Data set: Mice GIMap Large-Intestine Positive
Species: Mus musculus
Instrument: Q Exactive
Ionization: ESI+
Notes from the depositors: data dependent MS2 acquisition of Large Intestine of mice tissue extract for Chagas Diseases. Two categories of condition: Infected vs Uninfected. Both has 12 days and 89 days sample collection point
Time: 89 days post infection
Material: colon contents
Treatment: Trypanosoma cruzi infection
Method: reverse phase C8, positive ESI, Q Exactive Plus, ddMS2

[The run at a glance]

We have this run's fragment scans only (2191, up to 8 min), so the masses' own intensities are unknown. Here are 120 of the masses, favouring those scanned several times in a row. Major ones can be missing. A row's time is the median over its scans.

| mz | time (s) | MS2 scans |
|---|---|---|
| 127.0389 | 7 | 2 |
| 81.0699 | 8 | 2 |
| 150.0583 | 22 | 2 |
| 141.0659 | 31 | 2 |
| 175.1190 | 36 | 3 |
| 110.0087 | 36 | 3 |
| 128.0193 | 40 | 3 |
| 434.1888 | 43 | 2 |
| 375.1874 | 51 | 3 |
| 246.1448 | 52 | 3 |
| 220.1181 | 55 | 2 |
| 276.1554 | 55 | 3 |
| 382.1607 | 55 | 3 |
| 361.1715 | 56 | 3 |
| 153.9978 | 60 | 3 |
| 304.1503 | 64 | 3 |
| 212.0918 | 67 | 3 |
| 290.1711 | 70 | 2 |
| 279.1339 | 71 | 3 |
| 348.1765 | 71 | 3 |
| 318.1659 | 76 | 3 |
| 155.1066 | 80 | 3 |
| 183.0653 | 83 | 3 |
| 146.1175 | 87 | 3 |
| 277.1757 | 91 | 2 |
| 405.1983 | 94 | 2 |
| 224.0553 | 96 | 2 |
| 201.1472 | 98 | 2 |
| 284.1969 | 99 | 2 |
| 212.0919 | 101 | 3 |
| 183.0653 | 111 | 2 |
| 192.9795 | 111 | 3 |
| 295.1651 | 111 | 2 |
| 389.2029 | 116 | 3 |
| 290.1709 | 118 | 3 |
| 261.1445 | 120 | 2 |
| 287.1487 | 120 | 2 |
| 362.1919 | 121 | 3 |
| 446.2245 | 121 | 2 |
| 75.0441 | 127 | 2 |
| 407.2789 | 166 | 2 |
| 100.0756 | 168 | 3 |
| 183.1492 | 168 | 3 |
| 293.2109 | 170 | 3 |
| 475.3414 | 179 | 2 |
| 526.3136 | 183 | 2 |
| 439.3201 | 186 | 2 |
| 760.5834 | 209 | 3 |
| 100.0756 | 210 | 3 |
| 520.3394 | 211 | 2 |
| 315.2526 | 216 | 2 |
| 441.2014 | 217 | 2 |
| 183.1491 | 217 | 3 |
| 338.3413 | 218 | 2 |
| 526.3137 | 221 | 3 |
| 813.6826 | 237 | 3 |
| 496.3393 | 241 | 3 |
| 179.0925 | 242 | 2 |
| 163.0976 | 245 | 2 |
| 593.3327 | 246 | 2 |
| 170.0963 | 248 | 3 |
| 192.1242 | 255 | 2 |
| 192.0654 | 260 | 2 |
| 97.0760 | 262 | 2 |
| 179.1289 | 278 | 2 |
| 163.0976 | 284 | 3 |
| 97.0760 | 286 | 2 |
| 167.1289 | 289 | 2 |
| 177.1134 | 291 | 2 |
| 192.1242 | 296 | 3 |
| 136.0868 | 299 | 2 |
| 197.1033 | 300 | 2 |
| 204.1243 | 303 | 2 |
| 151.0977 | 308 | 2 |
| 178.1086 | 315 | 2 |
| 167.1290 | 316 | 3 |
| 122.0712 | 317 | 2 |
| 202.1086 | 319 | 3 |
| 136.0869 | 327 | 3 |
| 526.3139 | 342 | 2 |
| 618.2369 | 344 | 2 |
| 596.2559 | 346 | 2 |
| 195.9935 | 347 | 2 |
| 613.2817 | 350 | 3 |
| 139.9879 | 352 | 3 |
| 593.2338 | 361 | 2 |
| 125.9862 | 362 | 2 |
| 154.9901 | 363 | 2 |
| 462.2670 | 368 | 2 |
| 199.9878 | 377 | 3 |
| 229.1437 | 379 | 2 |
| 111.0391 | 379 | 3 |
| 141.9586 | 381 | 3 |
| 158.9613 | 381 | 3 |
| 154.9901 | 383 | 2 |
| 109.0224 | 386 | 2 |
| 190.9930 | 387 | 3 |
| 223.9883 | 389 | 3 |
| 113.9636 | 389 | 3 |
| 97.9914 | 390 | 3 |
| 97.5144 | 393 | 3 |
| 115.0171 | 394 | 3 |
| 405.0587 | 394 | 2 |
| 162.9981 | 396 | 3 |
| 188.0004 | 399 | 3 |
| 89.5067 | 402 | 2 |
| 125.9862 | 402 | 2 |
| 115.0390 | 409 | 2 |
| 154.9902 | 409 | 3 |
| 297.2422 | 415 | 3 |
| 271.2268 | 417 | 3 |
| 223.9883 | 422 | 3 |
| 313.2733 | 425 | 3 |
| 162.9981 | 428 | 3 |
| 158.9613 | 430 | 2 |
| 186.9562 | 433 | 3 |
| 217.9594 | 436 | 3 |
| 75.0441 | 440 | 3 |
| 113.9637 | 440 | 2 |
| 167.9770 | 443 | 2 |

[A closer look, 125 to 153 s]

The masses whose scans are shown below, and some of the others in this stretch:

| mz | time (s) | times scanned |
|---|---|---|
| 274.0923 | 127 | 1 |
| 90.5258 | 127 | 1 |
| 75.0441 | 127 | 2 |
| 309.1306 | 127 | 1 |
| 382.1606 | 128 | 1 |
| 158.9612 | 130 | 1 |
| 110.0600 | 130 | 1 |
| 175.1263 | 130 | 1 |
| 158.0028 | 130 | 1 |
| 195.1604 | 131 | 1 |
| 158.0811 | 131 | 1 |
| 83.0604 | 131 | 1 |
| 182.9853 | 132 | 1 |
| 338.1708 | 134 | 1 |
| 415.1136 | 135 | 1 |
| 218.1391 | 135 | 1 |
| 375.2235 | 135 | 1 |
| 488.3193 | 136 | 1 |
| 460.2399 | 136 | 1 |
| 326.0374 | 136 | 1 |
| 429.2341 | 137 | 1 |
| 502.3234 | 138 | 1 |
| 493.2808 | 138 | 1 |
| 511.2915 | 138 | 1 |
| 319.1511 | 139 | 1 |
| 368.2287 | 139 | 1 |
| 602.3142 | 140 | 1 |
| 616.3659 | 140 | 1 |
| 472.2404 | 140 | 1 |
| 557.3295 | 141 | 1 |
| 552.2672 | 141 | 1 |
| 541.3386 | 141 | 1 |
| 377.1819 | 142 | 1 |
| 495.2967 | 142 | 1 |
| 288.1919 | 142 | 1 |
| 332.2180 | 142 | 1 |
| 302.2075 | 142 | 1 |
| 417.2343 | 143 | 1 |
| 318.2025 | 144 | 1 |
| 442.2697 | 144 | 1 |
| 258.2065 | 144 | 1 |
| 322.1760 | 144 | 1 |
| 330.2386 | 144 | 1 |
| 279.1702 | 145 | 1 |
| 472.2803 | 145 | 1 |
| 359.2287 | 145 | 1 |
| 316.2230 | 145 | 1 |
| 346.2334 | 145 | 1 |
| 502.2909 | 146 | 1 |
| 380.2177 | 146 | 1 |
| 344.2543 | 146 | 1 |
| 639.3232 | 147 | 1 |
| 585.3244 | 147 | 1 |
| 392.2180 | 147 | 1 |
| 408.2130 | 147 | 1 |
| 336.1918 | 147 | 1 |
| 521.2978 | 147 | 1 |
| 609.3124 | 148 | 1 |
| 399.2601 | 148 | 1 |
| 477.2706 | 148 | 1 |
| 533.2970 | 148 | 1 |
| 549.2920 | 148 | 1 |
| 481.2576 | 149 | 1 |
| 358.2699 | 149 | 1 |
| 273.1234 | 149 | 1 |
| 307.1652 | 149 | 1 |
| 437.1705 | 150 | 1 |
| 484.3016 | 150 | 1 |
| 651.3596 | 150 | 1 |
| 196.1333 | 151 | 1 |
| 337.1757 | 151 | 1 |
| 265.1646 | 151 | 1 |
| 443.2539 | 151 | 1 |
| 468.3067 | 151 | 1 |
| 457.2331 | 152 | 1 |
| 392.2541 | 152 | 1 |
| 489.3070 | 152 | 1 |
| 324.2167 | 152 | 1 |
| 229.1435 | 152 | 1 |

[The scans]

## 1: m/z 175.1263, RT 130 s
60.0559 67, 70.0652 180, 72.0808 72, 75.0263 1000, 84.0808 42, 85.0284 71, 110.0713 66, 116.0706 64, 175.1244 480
Tentative composition C8H19N2S+. Estimated probability 0.72.
Assigned peaks:
  175.1244 = C8H19N2S+ (precursor)
  84.0808 = C5H10N+ (C3H9NS lost)
  75.0263 = C3H7S+
  72.0808 = C4H10N+
  70.0652 = C4H8N+

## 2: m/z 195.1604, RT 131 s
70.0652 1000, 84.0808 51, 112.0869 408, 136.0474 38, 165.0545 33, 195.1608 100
Ion formula C10H19N4+; adduct and structure open. Estimated probability 0.99.
Assigned peaks:
  195.1608 = C10H19N4+ (precursor)
  112.0869 = C5H10N3+ (C5H9N lost)
  84.0808 = C5H10N+
  70.0652 = C4H8N+

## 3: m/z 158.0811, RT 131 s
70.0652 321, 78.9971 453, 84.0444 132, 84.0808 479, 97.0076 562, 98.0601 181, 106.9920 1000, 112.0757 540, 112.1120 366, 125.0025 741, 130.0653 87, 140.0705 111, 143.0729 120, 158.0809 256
Ion formula C7H12NO3+; adduct and structure open. Much of the strong signal is not assigned to this ion.

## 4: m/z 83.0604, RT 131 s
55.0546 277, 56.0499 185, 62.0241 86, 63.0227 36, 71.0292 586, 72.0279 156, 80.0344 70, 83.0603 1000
Ion formula C4H7N2+; adduct and structure open. A better scan would help confirm this.

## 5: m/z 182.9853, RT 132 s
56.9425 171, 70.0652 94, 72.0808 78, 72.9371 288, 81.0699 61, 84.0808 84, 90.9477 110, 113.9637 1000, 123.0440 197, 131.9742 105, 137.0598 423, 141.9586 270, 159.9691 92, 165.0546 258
Reads as inorganic or metal-containing ion. Estimated probability 0.80.

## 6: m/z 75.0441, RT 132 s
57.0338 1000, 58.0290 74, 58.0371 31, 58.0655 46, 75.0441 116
Ion C3H7O2+, likely [M+H]+ of C3H6O2; structure open. Estimated probability 0.98.
Assigned peaks:
  75.0441 = C3H7O2+ (precursor)
  57.0338 = C3H5O+ (H2O lost)
Possible structures (probability):
  propionate, CCC(=O)O as [M+H]+ 0.21
  Reuterin, O=CCCO as [M+H]+ 0.13
  Hydroxyacetone, CC(=O)CO as [M+H]+ 0.11
  Glycerol, OCC(O)CO as [M+H-H2O]+ 0.05
  something else 0.50

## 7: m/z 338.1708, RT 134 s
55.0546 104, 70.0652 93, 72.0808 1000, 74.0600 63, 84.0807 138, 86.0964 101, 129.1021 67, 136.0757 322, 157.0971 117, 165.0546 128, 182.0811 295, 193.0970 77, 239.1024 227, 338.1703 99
Ion C16H24N3O5+, likely [M+H]+ of C16H23N3O5; structure open. Estimated probability 0.98.
Assigned peaks:
  338.1703 = C16H24N3O5+ (precursor)
  239.1024 = C11H15N2O4+ (C5H9NO lost)
  193.0970 = C10H13N2O2+
  182.0811 = C9H12NO3+
  165.0546 = C9H9O3+
  157.0971 = C7H13N2O2+
  136.0757 = C8H10NO+
  129.1021 = C6H13N2O+
  86.0964 = C5H12N+
  84.0807 = C5H10N+
  74.0600 = C3H8NO+
  72.0808 = C4H10N+
  70.0652 = C4H8N+
  55.0546 = C4H7+
Possible structures for C16H23N3O5 [M+H]+ (probability):
  Val-Gly-Tyr, CC(C)C(N)C(=O)NCC(=O)NC(Cc1ccc(O)cc1)C(=O)O 0.47
  Gly-Val-Tyr, CC(C)C(NC(=O)CN)C(=O)NC(Cc1ccc(O)cc1)C(=O)O 0.07
  something else 0.46

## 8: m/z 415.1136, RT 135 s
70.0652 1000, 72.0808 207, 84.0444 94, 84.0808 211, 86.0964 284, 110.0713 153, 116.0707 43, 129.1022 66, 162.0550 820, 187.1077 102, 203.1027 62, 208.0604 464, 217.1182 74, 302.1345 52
Tentative composition C20H19N2O8+. Estimated probability 0.71.
Assigned peaks:
  208.0604 = C10H10NO4+
  162.0550 = C9H8NO2+
  116.0707 = C5H10NO2+
  84.0808 = C5H10N+
  84.0444 = C4H6NO+
  72.0808 = C4H10N+
  70.0652 = C4H8N+

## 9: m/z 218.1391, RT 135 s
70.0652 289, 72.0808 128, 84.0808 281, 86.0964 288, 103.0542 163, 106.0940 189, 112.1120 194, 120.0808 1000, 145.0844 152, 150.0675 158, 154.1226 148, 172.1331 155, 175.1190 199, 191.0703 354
Tentative composition C10H20NO4+. A better scan would help confirm this. Estimated probability 0.63.
Assigned peaks:
  172.1331 = C9H18NO2+ (CH2O2 lost)
  154.1226 = C9H16NO+ (CH2O2 + H2O lost)
  150.0675 = C9H10O2+•
  103.0542 = C8H7+

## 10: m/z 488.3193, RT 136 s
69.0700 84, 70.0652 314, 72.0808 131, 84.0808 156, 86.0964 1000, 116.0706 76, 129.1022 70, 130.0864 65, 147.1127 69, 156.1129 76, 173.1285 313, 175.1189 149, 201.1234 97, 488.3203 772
Fragments with one fitting formula: 173.1285 C8H17N2O2+, 156.1129 C7H14N3O+, 147.1127 C6H15N2O2+, 130.0864 C6H12NO2+, 129.1022 C6H13N2O+, 116.0706 C5H10NO2+, 86.0964 C5H12N+, 84.0808 C5H10N+, 72.0808 C4H10N+, 70.0652 C4H8N+, 69.0700 C5H9+. Often a marker: 86.0964 (leucine or isoleucine immonium), 84.0808 (lysine or pipecolate immonium), 70.0652 (proline immonium); isomers are possible. Formula: undetermined. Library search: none.

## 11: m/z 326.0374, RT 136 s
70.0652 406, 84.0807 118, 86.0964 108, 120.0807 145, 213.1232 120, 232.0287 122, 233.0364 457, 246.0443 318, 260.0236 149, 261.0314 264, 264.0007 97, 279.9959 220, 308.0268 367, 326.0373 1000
Tentatively Urothion, CSc1c(C(O)CO)sc2nc3nc(N)[nH]c(=O)c3nc12 (C11H11N5O3S2, [M+H]+). Estimated probability 0.68.
Assigned peaks:
  326.0373 = C11H12N5O3S2+ (precursor)
  308.0268 = C11H10N5O2S2+ (H2O lost)
  279.9959 = C9H6N5O2S2+ (C2H6O lost)
  264.0007 = C9H6N5OS2+ (C2H6O2 lost)
  261.0314 = C10H7N5O2S+•
  260.0236 = C10H6N5O2S+
  246.0443 = C10H8N5OS+ (CH4O2S lost)
  233.0364 = C9H7N5OS+•
  232.0287 = C9H6N5OS+ (C2H6O2S lost)
  120.0807 = C8H10N+
  70.0652 = C4H8N+
Possible structures for C11H11N5O3S2 [M+H]+ (probability):
  Urothion, CSc1c(C(O)CO)sc2nc3nc(N)[nH]c(=O)c3nc12 0.68
  something else 0.32

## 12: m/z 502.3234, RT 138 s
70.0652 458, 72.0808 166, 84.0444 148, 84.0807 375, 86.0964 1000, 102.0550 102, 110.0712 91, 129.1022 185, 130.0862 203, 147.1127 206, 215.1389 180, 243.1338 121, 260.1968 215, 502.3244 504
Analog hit: isoleucylisoleucyllysine | CCC(C)C(N)C(=O)NC(C(=O)NC(CCCCN)C(=O)O)C(C)CC | [M+H]+ | delta +129.0426 | +C5H7NO3. Ion C23H44N5O7+, neutral C23H43N5O7. The scaffold is a hypothesis.
Assigned peaks:
  502.3244 = C23H44N5O7+ (precursor)
  260.1968 = C12H26N3O3+
  215.1389 = C10H19N2O3+
  147.1127 = C6H15N2O2+
  130.0862 = C6H12NO2+
  129.1022 = C6H13N2O+
  110.0712 = C5H8N3+
  102.0550 = C4H8NO2+
  86.0964 = C5H12N+
  84.0807 = C5H10N+
  84.0444 = C4H6NO+
  72.0808 = C4H10N+
  70.0652 = C4H8N+

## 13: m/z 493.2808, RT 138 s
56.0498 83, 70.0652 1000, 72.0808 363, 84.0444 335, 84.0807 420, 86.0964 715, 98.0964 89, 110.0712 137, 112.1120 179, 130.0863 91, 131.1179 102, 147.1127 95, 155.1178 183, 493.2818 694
Tentative composition C28H37N4O4+. Estimated probability 0.50.
Assigned peaks:
  493.2818 = C28H37N4O4+ (precursor)
  155.1178 = C8H15N2O+
  147.1127 = C6H15N2O2+
  131.1179 = C6H15N2O+
  130.0863 = C6H12NO2+
  112.1120 = C7H14N+
  110.0712 = C5H8N3+
  98.0964 = C6H12N+
  86.0964 = C5H12N+
  84.0807 = C5H10N+
  84.0444 = C4H6NO+
  72.0808 = C4H10N+
  70.0652 = C4H8N+
  56.0498 = C3H6N+
Possible structures for C28H36N4O4 [M+H]+ (probability):
  O=C1C2c3cc(ccc3OC2c2ccc(O)cc2)C2CC(O)=NCCCN1CCCCNCCCN2 0.21
  something else 0.79

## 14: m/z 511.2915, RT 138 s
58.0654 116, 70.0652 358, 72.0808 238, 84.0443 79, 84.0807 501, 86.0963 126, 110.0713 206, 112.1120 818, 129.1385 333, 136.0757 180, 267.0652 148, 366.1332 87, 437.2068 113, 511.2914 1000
Ion C28H39N4O5+, likely [M+H]+ of C28H38N4O5; structure open. A better scan would help confirm this. Estimated probability 0.73.
Assigned peaks:
  511.2914 = C28H39N4O5+ (precursor)
  437.2068 = C25H29N2O5+ (C3H10N2 lost)
  366.1332 = C21H20NO5+
  267.0652 = C16H11O4+
  136.0757 = C8H10NO+
  129.1385 = C7H17N2+
  112.1120 = C7H14N+
  110.0713 = C5H8N3+
  86.0963 = C5H12N+
  84.0807 = C5H10N+
  84.0443 = C4H6NO+
  72.0808 = C4H10N+
  70.0652 = C4H8N+
  58.0654 = C3H8N+

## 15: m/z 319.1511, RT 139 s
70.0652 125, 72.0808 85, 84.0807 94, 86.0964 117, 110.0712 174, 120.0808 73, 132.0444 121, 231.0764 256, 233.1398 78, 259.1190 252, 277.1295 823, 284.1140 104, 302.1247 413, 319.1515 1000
Mass differences fit NH3 to 302.1247, H2O + NH3 to 284.1140. Ranked ion formulas (unconfirmed): C14H19N6O3+, score 0.87. If right, neutral C14H18N6O3, [M+H]+. Under C14H19N6O3+: fragments: 302.1247 C14H16N5O3+, 284.1140 C14H14N5O2+, 277.1295 C13H17N4O3+, 259.1190 C13H15N4O2+, 233.1398 C12H17N4O+, 231.0764 C12H11N2O3+, 132.0444 C8H6NO+, 120.0808 C8H10N+, 110.0712 C5H8N3+, 86.0964 C5H12N+, 84.0807 C5H10N+, 72.0808 C4H10N+, 70.0652 C4H8N+. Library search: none.

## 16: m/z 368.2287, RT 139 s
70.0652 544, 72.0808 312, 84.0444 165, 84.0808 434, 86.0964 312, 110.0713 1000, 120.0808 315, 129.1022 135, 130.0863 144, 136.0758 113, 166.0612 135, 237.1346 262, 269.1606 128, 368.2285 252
Tentatively CC(C)CC(N)C(=O)NC(Cc1cnc[nH]1)C(=O)NC(C(=O)O)C(C)C or a related isomer (C17H29N5O4, [M+H]+). Estimated probability 0.51.
Assigned peaks:
  368.2285 = C17H30N5O4+ (precursor)
  269.1606 = C12H21N4O3+ (C5H9NO lost)
  237.1346 = C11H17N4O2+
  166.0612 = C7H8N3O2+
  136.0758 = C8H10NO+
  130.0863 = C6H12NO2+
  129.1022 = C6H13N2O+
  120.0808 = C8H10N+
  110.0713 = C5H8N3+
  86.0964 = C5H12N+
  84.0808 = C5H10N+
  84.0444 = C4H6NO+
  72.0808 = C4H10N+
  70.0652 = C4H8N+

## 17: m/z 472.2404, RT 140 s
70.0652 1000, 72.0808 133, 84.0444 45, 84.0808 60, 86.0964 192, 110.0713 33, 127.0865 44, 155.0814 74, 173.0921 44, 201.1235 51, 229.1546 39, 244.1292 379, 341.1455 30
Ion C20H34N5O8+, likely [M+H]+ of C20H33N5O8; structure open. Estimated probability 0.94.
Assigned peaks:
  244.1292 = C10H18N3O4+
  201.1235 = C9H17N2O3+
  173.0921 = C7H13N2O3+
  155.0814 = C7H11N2O2+
  127.0865 = C6H11N2O+
  86.0964 = C5H12N+
  84.0808 = C5H10N+
  84.0444 = C4H6NO+
  72.0808 = C4H10N+
  70.0652 = C4H8N+

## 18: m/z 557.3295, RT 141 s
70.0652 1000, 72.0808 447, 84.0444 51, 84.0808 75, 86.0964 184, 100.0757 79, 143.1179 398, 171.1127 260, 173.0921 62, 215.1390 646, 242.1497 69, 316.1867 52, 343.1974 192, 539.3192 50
Ion C25H45N6O8+, likely [M+H]+ of C25H44N6O8; structure open. Estimated probability 0.99.
Assigned peaks:
  539.3192 = C25H43N6O7+ (H2O lost)
  343.1974 = C15H27N4O5+
  316.1867 = C14H26N3O5+
  242.1497 = C11H20N3O3+
  215.1390 = C10H19N2O3+
  173.0921 = C7H13N2O3+
  171.1127 = C8H15N2O2+
  143.1179 = C7H15N2O+
  100.0757 = C5H10NO+
  86.0964 = C5H12N+
  84.0808 = C5H10N+
  84.0444 = C4H6NO+
  72.0808 = C4H10N+
  70.0652 = C4H8N+

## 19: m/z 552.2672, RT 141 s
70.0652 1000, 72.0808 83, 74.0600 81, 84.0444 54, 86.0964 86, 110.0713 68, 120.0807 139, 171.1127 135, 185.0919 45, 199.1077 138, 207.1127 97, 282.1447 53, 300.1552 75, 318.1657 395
Ion C25H38N5O9+, likely [M+H]+ of C25H37N5O9; structure open. Estimated probability 0.96.
Assigned peaks:
  318.1657 = C13H24N3O6+
  300.1552 = C13H22N3O5+
  282.1447 = C13H20N3O4+
  207.1127 = C11H15N2O2+
  199.1077 = C9H15N2O3+
  185.0919 = C8H13N2O3+
  171.1127 = C8H15N2O2+
  120.0807 = C8H10N+
  110.0713 = C5H8N3+
  86.0964 = C5H12N+
  84.0444 = C4H6NO+
  74.0600 = C3H8NO+
  72.0808 = C4H10N+
  70.0652 = C4H8N+
Possible structures for C25H37N5O9 [M+H]+ (probability):
  CC(O)C(NC(=O)C(NC(=O)C1CCCN1C(=O)C(Cc1ccccc1)NC(=O)C(N)CO)C(C)O)C(=O)O (in silico) 0.19
  something else 0.81

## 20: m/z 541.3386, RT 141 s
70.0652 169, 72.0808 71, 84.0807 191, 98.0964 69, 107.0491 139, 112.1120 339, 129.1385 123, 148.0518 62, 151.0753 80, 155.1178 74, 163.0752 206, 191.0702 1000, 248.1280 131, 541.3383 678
Ion C30H45N4O5+, likely [M+H]+ of C30H44N4O5; structure open. Estimated probability 0.88.
Assigned peaks:
  541.3383 = C30H45N4O5+ (precursor)
  248.1280 = C14H18NO3+
  191.0702 = C11H11O3+
  163.0752 = C10H11O2+
  155.1178 = C8H15N2O+
  151.0753 = C9H11O2+
  129.1385 = C7H17N2+
  112.1120 = C7H14N+
  107.0491 = C7H7O+
  98.0964 = C6H12N+
  84.0807 = C5H10N+
  72.0808 = C4H10N+
  70.0652 = C4H8N+

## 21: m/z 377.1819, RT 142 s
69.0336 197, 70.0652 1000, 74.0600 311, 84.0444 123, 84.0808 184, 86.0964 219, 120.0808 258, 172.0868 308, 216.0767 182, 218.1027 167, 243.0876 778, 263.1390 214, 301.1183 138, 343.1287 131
Ranked ion formulas (unconfirmed): C18H25N4O5+, score 0.83. If right, neutral C18H24N4O5, [M+H]+. Under C18H25N4O5+: assigned product ions: 301.1183 C16H17N2O4+, 263.1390 C14H19N2O3+, 243.0876 C12H11N4O2+, 218.1027 C9H16NO5+, 216.0767 C11H10N3O2+, 172.0868 C10H10N3+, 120.0808 C8H10N+, 86.0964 C5H12N+, 84.0808 C5H10N+, 84.0444 C4H6NO+, 74.0600 C3H8NO+, 70.0652 C4H8N+, 69.0336 C4H5O+. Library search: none.

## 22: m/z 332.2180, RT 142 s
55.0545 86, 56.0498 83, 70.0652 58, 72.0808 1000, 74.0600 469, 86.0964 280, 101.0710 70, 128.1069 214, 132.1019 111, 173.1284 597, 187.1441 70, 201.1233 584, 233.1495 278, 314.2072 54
Ion C15H30N3O5+, likely [M+H]+ of C15H29N3O5; structure open. Estimated probability 0.98.
Assigned peaks:
  314.2072 = C15H28N3O4+ (H2O lost)
  233.1495 = C10H21N2O4+ (C5H9NO lost)
  201.1233 = C9H17N2O3+
  187.1441 = C9H19N2O2+
  173.1284 = C8H17N2O2+
  132.1019 = C6H14NO2+
  128.1069 = C7H14NO+
  101.0710 = C4H9N2O+
  86.0964 = C5H12N+
  74.0600 = C3H8NO+
  72.0808 = C4H10N+
  70.0652 = C4H8N+
  56.0498 = C3H6N+
  55.0545 = C4H7+
Possible structures for C15H29N3O5 [M+H]+ (probability):
  Leu-Thr-Val, CC(C)CC(N)C(=O)NC(C(=O)NC(C(=O)O)C(C)C)C(C)O 0.07
  Val-Thr-Leu, CC(C)CC(NC(=O)C(NC(=O)C(N)C(C)C)C(C)O)C(=O)O 0.07
  something else 0.86

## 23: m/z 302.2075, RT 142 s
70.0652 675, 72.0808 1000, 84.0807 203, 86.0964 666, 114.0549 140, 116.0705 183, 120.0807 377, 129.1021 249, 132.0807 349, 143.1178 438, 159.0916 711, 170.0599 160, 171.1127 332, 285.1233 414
Ion C14H28N3O4+, likely [M+H]+ of C14H27N3O4; structure open. Estimated probability 0.86.
Assigned peaks:
  171.1127 = C8H15N2O2+
  159.0916 = C10H11N2+
  143.1178 = C7H15N2O+
  132.0807 = C9H10N+
  129.1021 = C6H13N2O+
  120.0807 = C8H10N+
  116.0705 = C5H10NO2+
  114.0549 = C5H8NO2+
  86.0964 = C5H12N+
  84.0807 = C5H10N+
  72.0808 = C4H10N+
  70.0652 = C4H8N+

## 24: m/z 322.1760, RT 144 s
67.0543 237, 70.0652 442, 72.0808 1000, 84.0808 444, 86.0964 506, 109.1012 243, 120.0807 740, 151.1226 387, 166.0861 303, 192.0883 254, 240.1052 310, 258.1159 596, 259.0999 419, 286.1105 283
Ion C16H24N3O4+, likely [M+H]+ of C16H23N3O4; structure open. Estimated probability 0.74.
Assigned peaks:
  166.0861 = C9H12NO2+
  151.1226 = C9H15N2+
  120.0807 = C8H10N+
  109.1012 = C8H13+
  86.0964 = C5H12N+
  84.0808 = C5H10N+
  72.0808 = C4H10N+
  70.0652 = C4H8N+
  67.0543 = C5H7+
Possible structures for C16H23N3O4 [M+H]+ (probability):
  Val-Gly-Phe, CC(C)C(N)C(=O)NCC(=O)NC(Cc1ccccc1)C(=O)O 0.14
  something else 0.86

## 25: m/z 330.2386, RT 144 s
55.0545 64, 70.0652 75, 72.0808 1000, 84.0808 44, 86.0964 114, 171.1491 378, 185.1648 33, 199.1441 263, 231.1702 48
Ion C16H32N3O4+, likely [M+H]+ of C16H31N3O4; structure open. Estimated probability 0.99.
Assigned peaks:
  231.1702 = C11H23N2O3+ (C5H9NO lost)
  199.1441 = C10H19N2O2+
  171.1491 = C9H19N2O+
  86.0964 = C5H12N+
  84.0808 = C5H10N+
  72.0808 = C4H10N+
  70.0652 = C4H8N+
  55.0545 = C4H7+
Possible structures for C16H31N3O4 [M+H]+ (probability):
  Val-Val-Leu, CC(C)CC(NC(=O)C(NC(=O)C(N)C(C)C)C(C)C)C(=O)O 0.29
  Val-Val-Ile, CCC(C)C(NC(=O)C(NC(=O)C(N)C(C)C)C(C)C)C(=O)O 0.18
  something else 0.53

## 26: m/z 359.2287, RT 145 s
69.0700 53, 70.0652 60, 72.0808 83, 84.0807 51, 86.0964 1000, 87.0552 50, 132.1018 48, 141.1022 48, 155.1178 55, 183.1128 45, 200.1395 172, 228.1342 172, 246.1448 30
Ion C16H31N4O5+, likely [M+H]+ of C16H30N4O5; structure open. Estimated probability 0.99.
Assigned peaks:
  228.1342 = C10H18N3O3+
  200.1395 = C9H18N3O2+
  183.1128 = C9H15N2O2+
  155.1178 = C8H15N2O+
  141.1022 = C7H13N2O+
  132.1018 = C6H14NO2+
  87.0552 = C3H7N2O+
  86.0964 = C5H12N+
  84.0807 = C5H10N+
  72.0808 = C4H10N+
  70.0652 = C4H8N+
  69.0700 = C5H9+
Possible structures for C16H30N4O5 [M+H]+ (probability):
  Asn-Ile-Ile, CCC(C)C(NC(=O)C(NC(=O)C(N)CC(N)=O)C(C)CC)C(=O)O 0.10
  Asn-Ile-Leu, CCC(C)C(NC(=O)C(N)CC(N)=O)C(=O)NC(CC(C)C)C(=O)O 0.04
  Asn-Leu-Ile, CCC(C)C(NC(=O)C(CC(C)C)NC(=O)C(N)CC(N)=O)C(=O)O 0.04
  something else 0.82

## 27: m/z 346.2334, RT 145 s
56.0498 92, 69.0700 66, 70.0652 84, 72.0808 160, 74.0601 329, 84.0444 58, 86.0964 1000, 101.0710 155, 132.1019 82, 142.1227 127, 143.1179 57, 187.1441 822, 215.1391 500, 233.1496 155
Ion C16H32N3O5+, likely [M+H]+ of C16H31N3O5; structure open. Estimated probability 1.00. Class: Polypeptides.
Assigned peaks:
  233.1496 = C10H21N2O4+
  215.1391 = C10H19N2O3+
  187.1441 = C9H19N2O2+
  143.1179 = C7H15N2O+
  142.1227 = C8H16NO+
  132.1019 = C6H14NO2+
  101.0710 = C4H9N2O+
  86.0964 = C5H12N+
  84.0444 = C4H6NO+
  74.0601 = C3H8NO+
  72.0808 = C4H10N+
  70.0652 = C4H8N+
  69.0700 = C5H9+
  56.0498 = C3H6N+
Possible structures for C16H31N3O5 [M+H]+ (probability):
  Thr-Ile-Ile, CCC(C)C(NC(=O)C(NC(=O)C(N)C(C)O)C(C)CC)C(=O)O 0.13
  Thr-Ile-Leu, CCC(C)C(NC(=O)C(N)C(C)O)C(=O)NC(CC(C)C)C(=O)O 0.07
  Thr-Leu-Ile, CCC(C)C(NC(=O)C(CC(C)C)NC(=O)C(N)C(C)O)C(=O)O 0.05
  something else 0.75

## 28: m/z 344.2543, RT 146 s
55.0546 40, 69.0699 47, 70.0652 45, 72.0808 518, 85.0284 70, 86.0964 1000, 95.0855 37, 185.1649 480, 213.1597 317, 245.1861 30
Ion C17H34N3O4+, likely [M+H]+ of C17H33N3O4; structure open. Estimated probability 0.99.
Assigned peaks:
  213.1597 = C11H21N2O2+
  185.1649 = C10H21N2O+
  86.0964 = C5H12N+
  85.0284 = C4H5O2+
  72.0808 = C4H10N+
  70.0652 = C4H8N+
  69.0699 = C5H9+
  55.0546 = C4H7+
Possible structures for C17H33N3O4 [M+H]+ (probability):
  Val-Ile-Ile, CCC(C)C(NC(=O)C(NC(=O)C(N)C(C)C)C(C)CC)C(=O)O 0.06
  Val-Ile-Leu, CCC(C)C(NC(=O)C(N)C(C)C)C(=O)NC(CC(C)C)C(=O)O 0.04
  Val-Leu-Ile, CCC(C)C(NC(=O)C(CC(C)C)NC(=O)C(N)C(C)C)C(=O)O 0.03
  something else 0.87

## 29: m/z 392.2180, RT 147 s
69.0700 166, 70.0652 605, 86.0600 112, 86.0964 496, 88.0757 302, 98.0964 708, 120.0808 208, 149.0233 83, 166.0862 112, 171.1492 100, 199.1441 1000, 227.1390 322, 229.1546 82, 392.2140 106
Tentative composition C20H30N3O5+. Estimated probability 0.62.
Assigned peaks:
  392.2140 = C20H30N3O5+ (precursor)
  229.1546 = C11H21N2O3+
  227.1390 = C11H19N2O3+
  199.1441 = C10H19N2O2+
  171.1492 = C9H19N2O+
  166.0862 = C9H12NO2+
  149.0233 = C8H5O3+
  120.0808 = C8H10N+
  98.0964 = C6H12N+
  88.0757 = C4H10NO+
  86.0964 = C5H12N+
  86.0600 = C4H8NO+
  70.0652 = C4H8N+
  69.0700 = C5H9+

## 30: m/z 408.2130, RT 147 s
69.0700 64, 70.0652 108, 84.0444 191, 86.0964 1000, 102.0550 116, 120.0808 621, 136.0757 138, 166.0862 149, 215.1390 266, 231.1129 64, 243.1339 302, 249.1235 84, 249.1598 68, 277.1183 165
Ion C20H30N3O6+, likely [M+H]+ of C20H29N3O6; structure open. Estimated probability 0.99.
Assigned peaks:
  277.1183 = C14H17N2O4+
  249.1598 = C14H21N2O2+
  249.1235 = C13H17N2O3+
  243.1339 = C11H19N2O4+
  231.1129 = C13H15N2O2+
  215.1390 = C10H19N2O3+
  166.0862 = C9H12NO2+
  136.0757 = C8H10NO+
  120.0808 = C8H10N+
  102.0550 = C4H8NO2+
  86.0964 = C5H12N+
  84.0444 = C4H6NO+
  70.0652 = C4H8N+
  69.0700 = C5H9+
Possible structures for C20H29N3O6 [M+H]+ (probability):
  Glu-Phe-Ile, CCC(C)C(NC(=O)C(Cc1ccccc1)NC(=O)C(N)CCC(=O)O)C(=O)O 0.10
  Glu-Ile-Phe, CCC(C)C(NC(=O)C(N)CCC(=O)O)C(=O)NC(Cc1ccccc1)C(=O)O 0.07
  something else 0.83

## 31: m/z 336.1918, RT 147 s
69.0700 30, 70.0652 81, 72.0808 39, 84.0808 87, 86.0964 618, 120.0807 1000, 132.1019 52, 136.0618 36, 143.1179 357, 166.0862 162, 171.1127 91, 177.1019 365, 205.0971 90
Tentatively Gly-Leu-Phe, CC(C)CC(NC(=O)CN)C(=O)NC(Cc1ccccc1)C(=O)O or a related isomer (C17H25N3O4, [M+H]+). Estimated probability 0.52.
Assigned peaks:
  205.0971 = C11H13N2O2+
  177.1019 = C10H13N2O+
  171.1127 = C8H15N2O2+
  166.0862 = C9H12NO2+
  143.1179 = C7H15N2O+
  132.1019 = C6H14NO2+
  120.0807 = C8H10N+
  86.0964 = C5H12N+
  84.0808 = C5H10N+
  70.0652 = C4H8N+
Possible structures for C17H25N3O4 [M+H]+ (probability):
  Gly-Leu-Phe, CC(C)CC(NC(=O)CN)C(=O)NC(Cc1ccccc1)C(=O)O 0.29
  Gly-Phe-Leu, CC(C)CC(NC(=O)C(Cc1ccccc1)NC(=O)CN)C(=O)O 0.05
  Gly-Phe-Ile, CCC(C)C(NC(=O)C(Cc1ccccc1)NC(=O)CN)C(=O)O 0.05
  Gly-Ile-Phe, CCC(C)C(NC(=O)CN)C(=O)NC(Cc1ccccc1)C(=O)O 0.05
  something else 0.56

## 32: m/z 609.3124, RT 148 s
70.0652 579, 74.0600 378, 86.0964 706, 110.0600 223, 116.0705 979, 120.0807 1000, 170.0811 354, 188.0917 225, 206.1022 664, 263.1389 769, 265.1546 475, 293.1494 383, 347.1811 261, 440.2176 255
Ion C29H45N4O10+, likely [M+H]+ of C29H44N4O10; structure open. Estimated probability 0.89. Class: Carboxylic acids and derivatives.
Assigned peaks:
  347.1811 = C15H27N2O7+
  293.1494 = C15H21N2O4+
  265.1546 = C14H21N2O3+
  263.1389 = C14H19N2O3+
  206.1022 = C8H16NO5+
  188.0917 = C8H14NO4+
  170.0811 = C8H12NO3+
  120.0807 = C8H10N+
  116.0705 = C5H10NO2+
  110.0600 = C6H8NO+
  86.0964 = C5H12N+
  74.0600 = C3H8NO+
  70.0652 = C4H8N+

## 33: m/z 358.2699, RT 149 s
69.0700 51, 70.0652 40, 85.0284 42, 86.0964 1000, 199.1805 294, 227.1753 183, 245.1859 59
Ion C18H36N3O4+, likely [M+H]+ of C18H35N3O4; structure open. Estimated probability 0.99.
Assigned peaks:
  245.1859 = C12H25N2O3+
  227.1753 = C12H23N2O2+
  199.1805 = C11H23N2O+
  86.0964 = C5H12N+
  85.0284 = C4H5O2+
  69.0700 = C5H9+
Possible structures for C18H35N3O4 [M+H]+ (probability):
  Leu-leu-leu, CC(C)CC(N)C(=O)NC(CC(C)C)C(=O)NC(CC(C)C)C(=O)O 0.15
  Ile-Ile-Ile, CCC(C)C(N)C(=O)NC(C(=O)NC(C(=O)O)C(C)CC)C(C)CC 0.04
  something else 0.81

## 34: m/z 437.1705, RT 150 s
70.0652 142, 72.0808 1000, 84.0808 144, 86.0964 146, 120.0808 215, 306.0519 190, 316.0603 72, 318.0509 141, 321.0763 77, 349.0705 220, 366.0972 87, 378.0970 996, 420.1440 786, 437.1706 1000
Ion C24H25N2O6+, likely [M+H]+ of C24H24N2O6; structure open. Estimated probability 0.86.
Assigned peaks:
  437.1706 = C24H25N2O6+ (precursor)
  420.1440 = C24H22NO6+ (NH3 lost)
  378.0970 = C21H16NO6+ (C3H9N lost)
  366.0972 = C20H16NO6+ (C4H9N lost)
  349.0705 = C20H13O6+ (C4H12N2 lost)
  321.0763 = C19H13O5+
  306.0519 = C18H10O5+•
  120.0808 = C8H10N+
  86.0964 = C5H12N+
  84.0808 = C5H10N+
  72.0808 = C4H10N+
  70.0652 = C4H8N+

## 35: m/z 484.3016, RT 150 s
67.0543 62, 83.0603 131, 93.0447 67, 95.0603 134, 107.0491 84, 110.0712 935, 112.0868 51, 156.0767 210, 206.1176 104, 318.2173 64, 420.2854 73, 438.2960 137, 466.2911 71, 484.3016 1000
Ion C24H42N3O7+, likely [M+H]+ of C24H41N3O7; structure open. A better scan would help confirm this. Estimated probability 0.77.
Assigned peaks:
  484.3016 = C24H42N3O7+ (precursor)
  466.2911 = C24H40N3O6+ (H2O lost)
  438.2960 = C23H40N3O5+ (CH2O2 lost)
  420.2854 = C23H38N3O4+ (CH2O2 + H2O lost)
  318.2173 = C18H28N3O2+
  206.1176 = C12H16NO2+
  156.0767 = C6H10N3O2+
  112.0868 = C5H10N3+
  110.0712 = C5H8N3+
  107.0491 = C7H7O+
  95.0603 = C5H7N2+
  93.0447 = C5H5N2+
  83.0603 = C4H7N2+
  67.0543 = C5H7+

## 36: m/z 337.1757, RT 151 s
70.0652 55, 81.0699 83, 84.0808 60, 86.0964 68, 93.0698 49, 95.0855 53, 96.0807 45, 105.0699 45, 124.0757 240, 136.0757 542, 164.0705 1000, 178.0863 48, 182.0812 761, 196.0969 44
Ion formula C17H25N2O5+; adduct and structure open. This ion alone may not settle the call. Estimated probability 0.95.
Assigned peaks:
  196.0969 = C10H14NO3+
  182.0812 = C9H12NO3+
  178.0863 = C10H12NO2+
  164.0705 = C9H10NO2+
  136.0757 = C8H10NO+
  124.0757 = C7H10NO+
  105.0699 = C8H9+
  96.0807 = C6H10N+
  95.0855 = C7H11+
  93.0698 = C7H9+
  86.0964 = C5H12N+
  84.0808 = C5H10N+
  81.0699 = C6H9+
  70.0652 = C4H8N+

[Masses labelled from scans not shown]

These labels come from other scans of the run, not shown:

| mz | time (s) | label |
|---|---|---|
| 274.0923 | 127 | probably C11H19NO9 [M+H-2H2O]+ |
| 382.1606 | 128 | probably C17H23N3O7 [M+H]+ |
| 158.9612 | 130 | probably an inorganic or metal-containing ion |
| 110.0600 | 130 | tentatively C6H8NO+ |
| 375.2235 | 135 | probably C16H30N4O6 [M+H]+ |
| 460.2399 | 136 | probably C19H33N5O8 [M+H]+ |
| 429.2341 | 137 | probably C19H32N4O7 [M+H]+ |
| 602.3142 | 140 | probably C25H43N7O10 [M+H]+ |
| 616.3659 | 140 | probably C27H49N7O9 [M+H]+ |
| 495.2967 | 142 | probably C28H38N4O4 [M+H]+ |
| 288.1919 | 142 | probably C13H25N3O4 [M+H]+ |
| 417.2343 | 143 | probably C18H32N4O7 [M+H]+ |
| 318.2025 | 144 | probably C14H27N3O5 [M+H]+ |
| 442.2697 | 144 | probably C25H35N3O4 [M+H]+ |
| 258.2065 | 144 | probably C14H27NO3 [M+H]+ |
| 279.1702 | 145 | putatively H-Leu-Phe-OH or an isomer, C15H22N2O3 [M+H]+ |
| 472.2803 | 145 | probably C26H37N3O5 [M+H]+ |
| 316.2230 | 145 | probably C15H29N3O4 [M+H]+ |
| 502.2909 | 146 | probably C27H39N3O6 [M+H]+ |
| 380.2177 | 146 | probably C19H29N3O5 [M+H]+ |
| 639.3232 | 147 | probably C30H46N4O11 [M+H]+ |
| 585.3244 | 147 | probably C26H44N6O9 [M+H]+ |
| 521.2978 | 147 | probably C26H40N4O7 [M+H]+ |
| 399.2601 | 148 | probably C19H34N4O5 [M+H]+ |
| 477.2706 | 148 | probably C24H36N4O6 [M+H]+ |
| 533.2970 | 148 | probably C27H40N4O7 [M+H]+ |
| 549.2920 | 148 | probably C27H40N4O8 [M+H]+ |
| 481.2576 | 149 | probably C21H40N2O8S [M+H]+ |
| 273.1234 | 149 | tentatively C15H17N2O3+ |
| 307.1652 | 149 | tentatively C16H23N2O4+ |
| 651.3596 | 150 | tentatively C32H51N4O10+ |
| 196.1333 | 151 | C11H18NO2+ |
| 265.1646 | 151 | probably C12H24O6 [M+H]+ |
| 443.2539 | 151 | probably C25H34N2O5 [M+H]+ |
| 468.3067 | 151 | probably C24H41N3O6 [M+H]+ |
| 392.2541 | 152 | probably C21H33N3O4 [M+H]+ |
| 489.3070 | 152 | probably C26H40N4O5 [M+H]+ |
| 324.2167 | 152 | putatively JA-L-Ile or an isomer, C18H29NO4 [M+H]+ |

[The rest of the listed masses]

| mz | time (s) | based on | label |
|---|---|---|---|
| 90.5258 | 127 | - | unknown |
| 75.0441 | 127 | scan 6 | probably C3H6O2 [M+H]+ |
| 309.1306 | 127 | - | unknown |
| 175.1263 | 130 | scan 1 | tentatively C8H19N2S+ |
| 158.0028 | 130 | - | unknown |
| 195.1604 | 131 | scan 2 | C10H19N4+ |
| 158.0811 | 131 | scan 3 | probably C7H12NO3+ (the spectrum may be mixed) |
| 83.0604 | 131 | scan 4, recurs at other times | probably C4H7N2+ (perhaps background, or a peak's tail) |
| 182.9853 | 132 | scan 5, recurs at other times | probably an inorganic or metal-containing ion (perhaps background, or a peak's tail) |
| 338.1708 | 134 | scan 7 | probably C16H23N3O5 [M+H]+ |
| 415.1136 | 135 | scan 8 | tentatively C20H19N2O8+ |
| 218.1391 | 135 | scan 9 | tentatively C10H20NO4+ |
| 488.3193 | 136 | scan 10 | unknown |
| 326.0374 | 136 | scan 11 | tentatively Urothion, C11H11N5O3S2 [M+H]+ |
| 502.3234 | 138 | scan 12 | probably C23H43N5O7 [M+H]+ |
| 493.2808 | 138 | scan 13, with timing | probably [M+H-H2O]+ of the molecule that gives 511.2915 (C28H38N4O5) |
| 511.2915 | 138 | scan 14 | probably C28H38N4O5 [M+H]+ |
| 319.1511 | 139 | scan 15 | unknown |
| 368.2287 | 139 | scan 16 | tentatively CC(C)CC(N)C(=O)NC(Cc1cnc[nH]1)C(=O)NC(C(=O)O)C(C)C or an isomer, C17H29N5O4 [M+H]+ |
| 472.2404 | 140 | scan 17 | probably C20H33N5O8 [M+H]+ |
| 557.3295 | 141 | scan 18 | probably C25H44N6O8 [M+H]+ |
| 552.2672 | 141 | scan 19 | probably C25H37N5O9 [M+H]+ |
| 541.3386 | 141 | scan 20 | probably C30H44N4O5 [M+H]+ |
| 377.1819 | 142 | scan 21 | unknown |
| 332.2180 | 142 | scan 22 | probably C15H29N3O5 [M+H]+ |
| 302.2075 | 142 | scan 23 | probably C14H27N3O4 [M+H]+ |
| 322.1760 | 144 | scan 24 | probably C16H23N3O4 [M+H]+ |
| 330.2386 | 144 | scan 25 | probably C16H31N3O4 [M+H]+ |
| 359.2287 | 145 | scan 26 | probably C16H30N4O5 [M+H]+ |
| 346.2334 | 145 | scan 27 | probably C16H31N3O5 [M+H]+ |
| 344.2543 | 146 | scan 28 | probably C17H33N3O4 [M+H]+ |
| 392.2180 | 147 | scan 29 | tentatively C20H30N3O5+ |
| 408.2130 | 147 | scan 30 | probably C20H29N3O6 [M+H]+ |
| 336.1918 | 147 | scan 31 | tentatively Gly-Leu-Phe or an isomer, C17H25N3O4 [M+H]+ |
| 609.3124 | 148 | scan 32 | probably C29H44N4O10 [M+H]+ |
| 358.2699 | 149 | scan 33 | probably C18H35N3O4 [M+H]+ |
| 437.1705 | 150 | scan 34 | probably C24H24N2O6 [M+H]+ |
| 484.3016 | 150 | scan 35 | probably C24H41N3O7 [M+H]+ |
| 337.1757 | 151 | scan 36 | probably C17H25N2O5+ |
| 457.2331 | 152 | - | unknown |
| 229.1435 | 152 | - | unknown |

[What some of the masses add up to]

- At 138 s, 2 masses probably come from one molecule, C28H38N4O5: 511.2915 [M+H]+ and 493.2808 [M+H-H2O]+.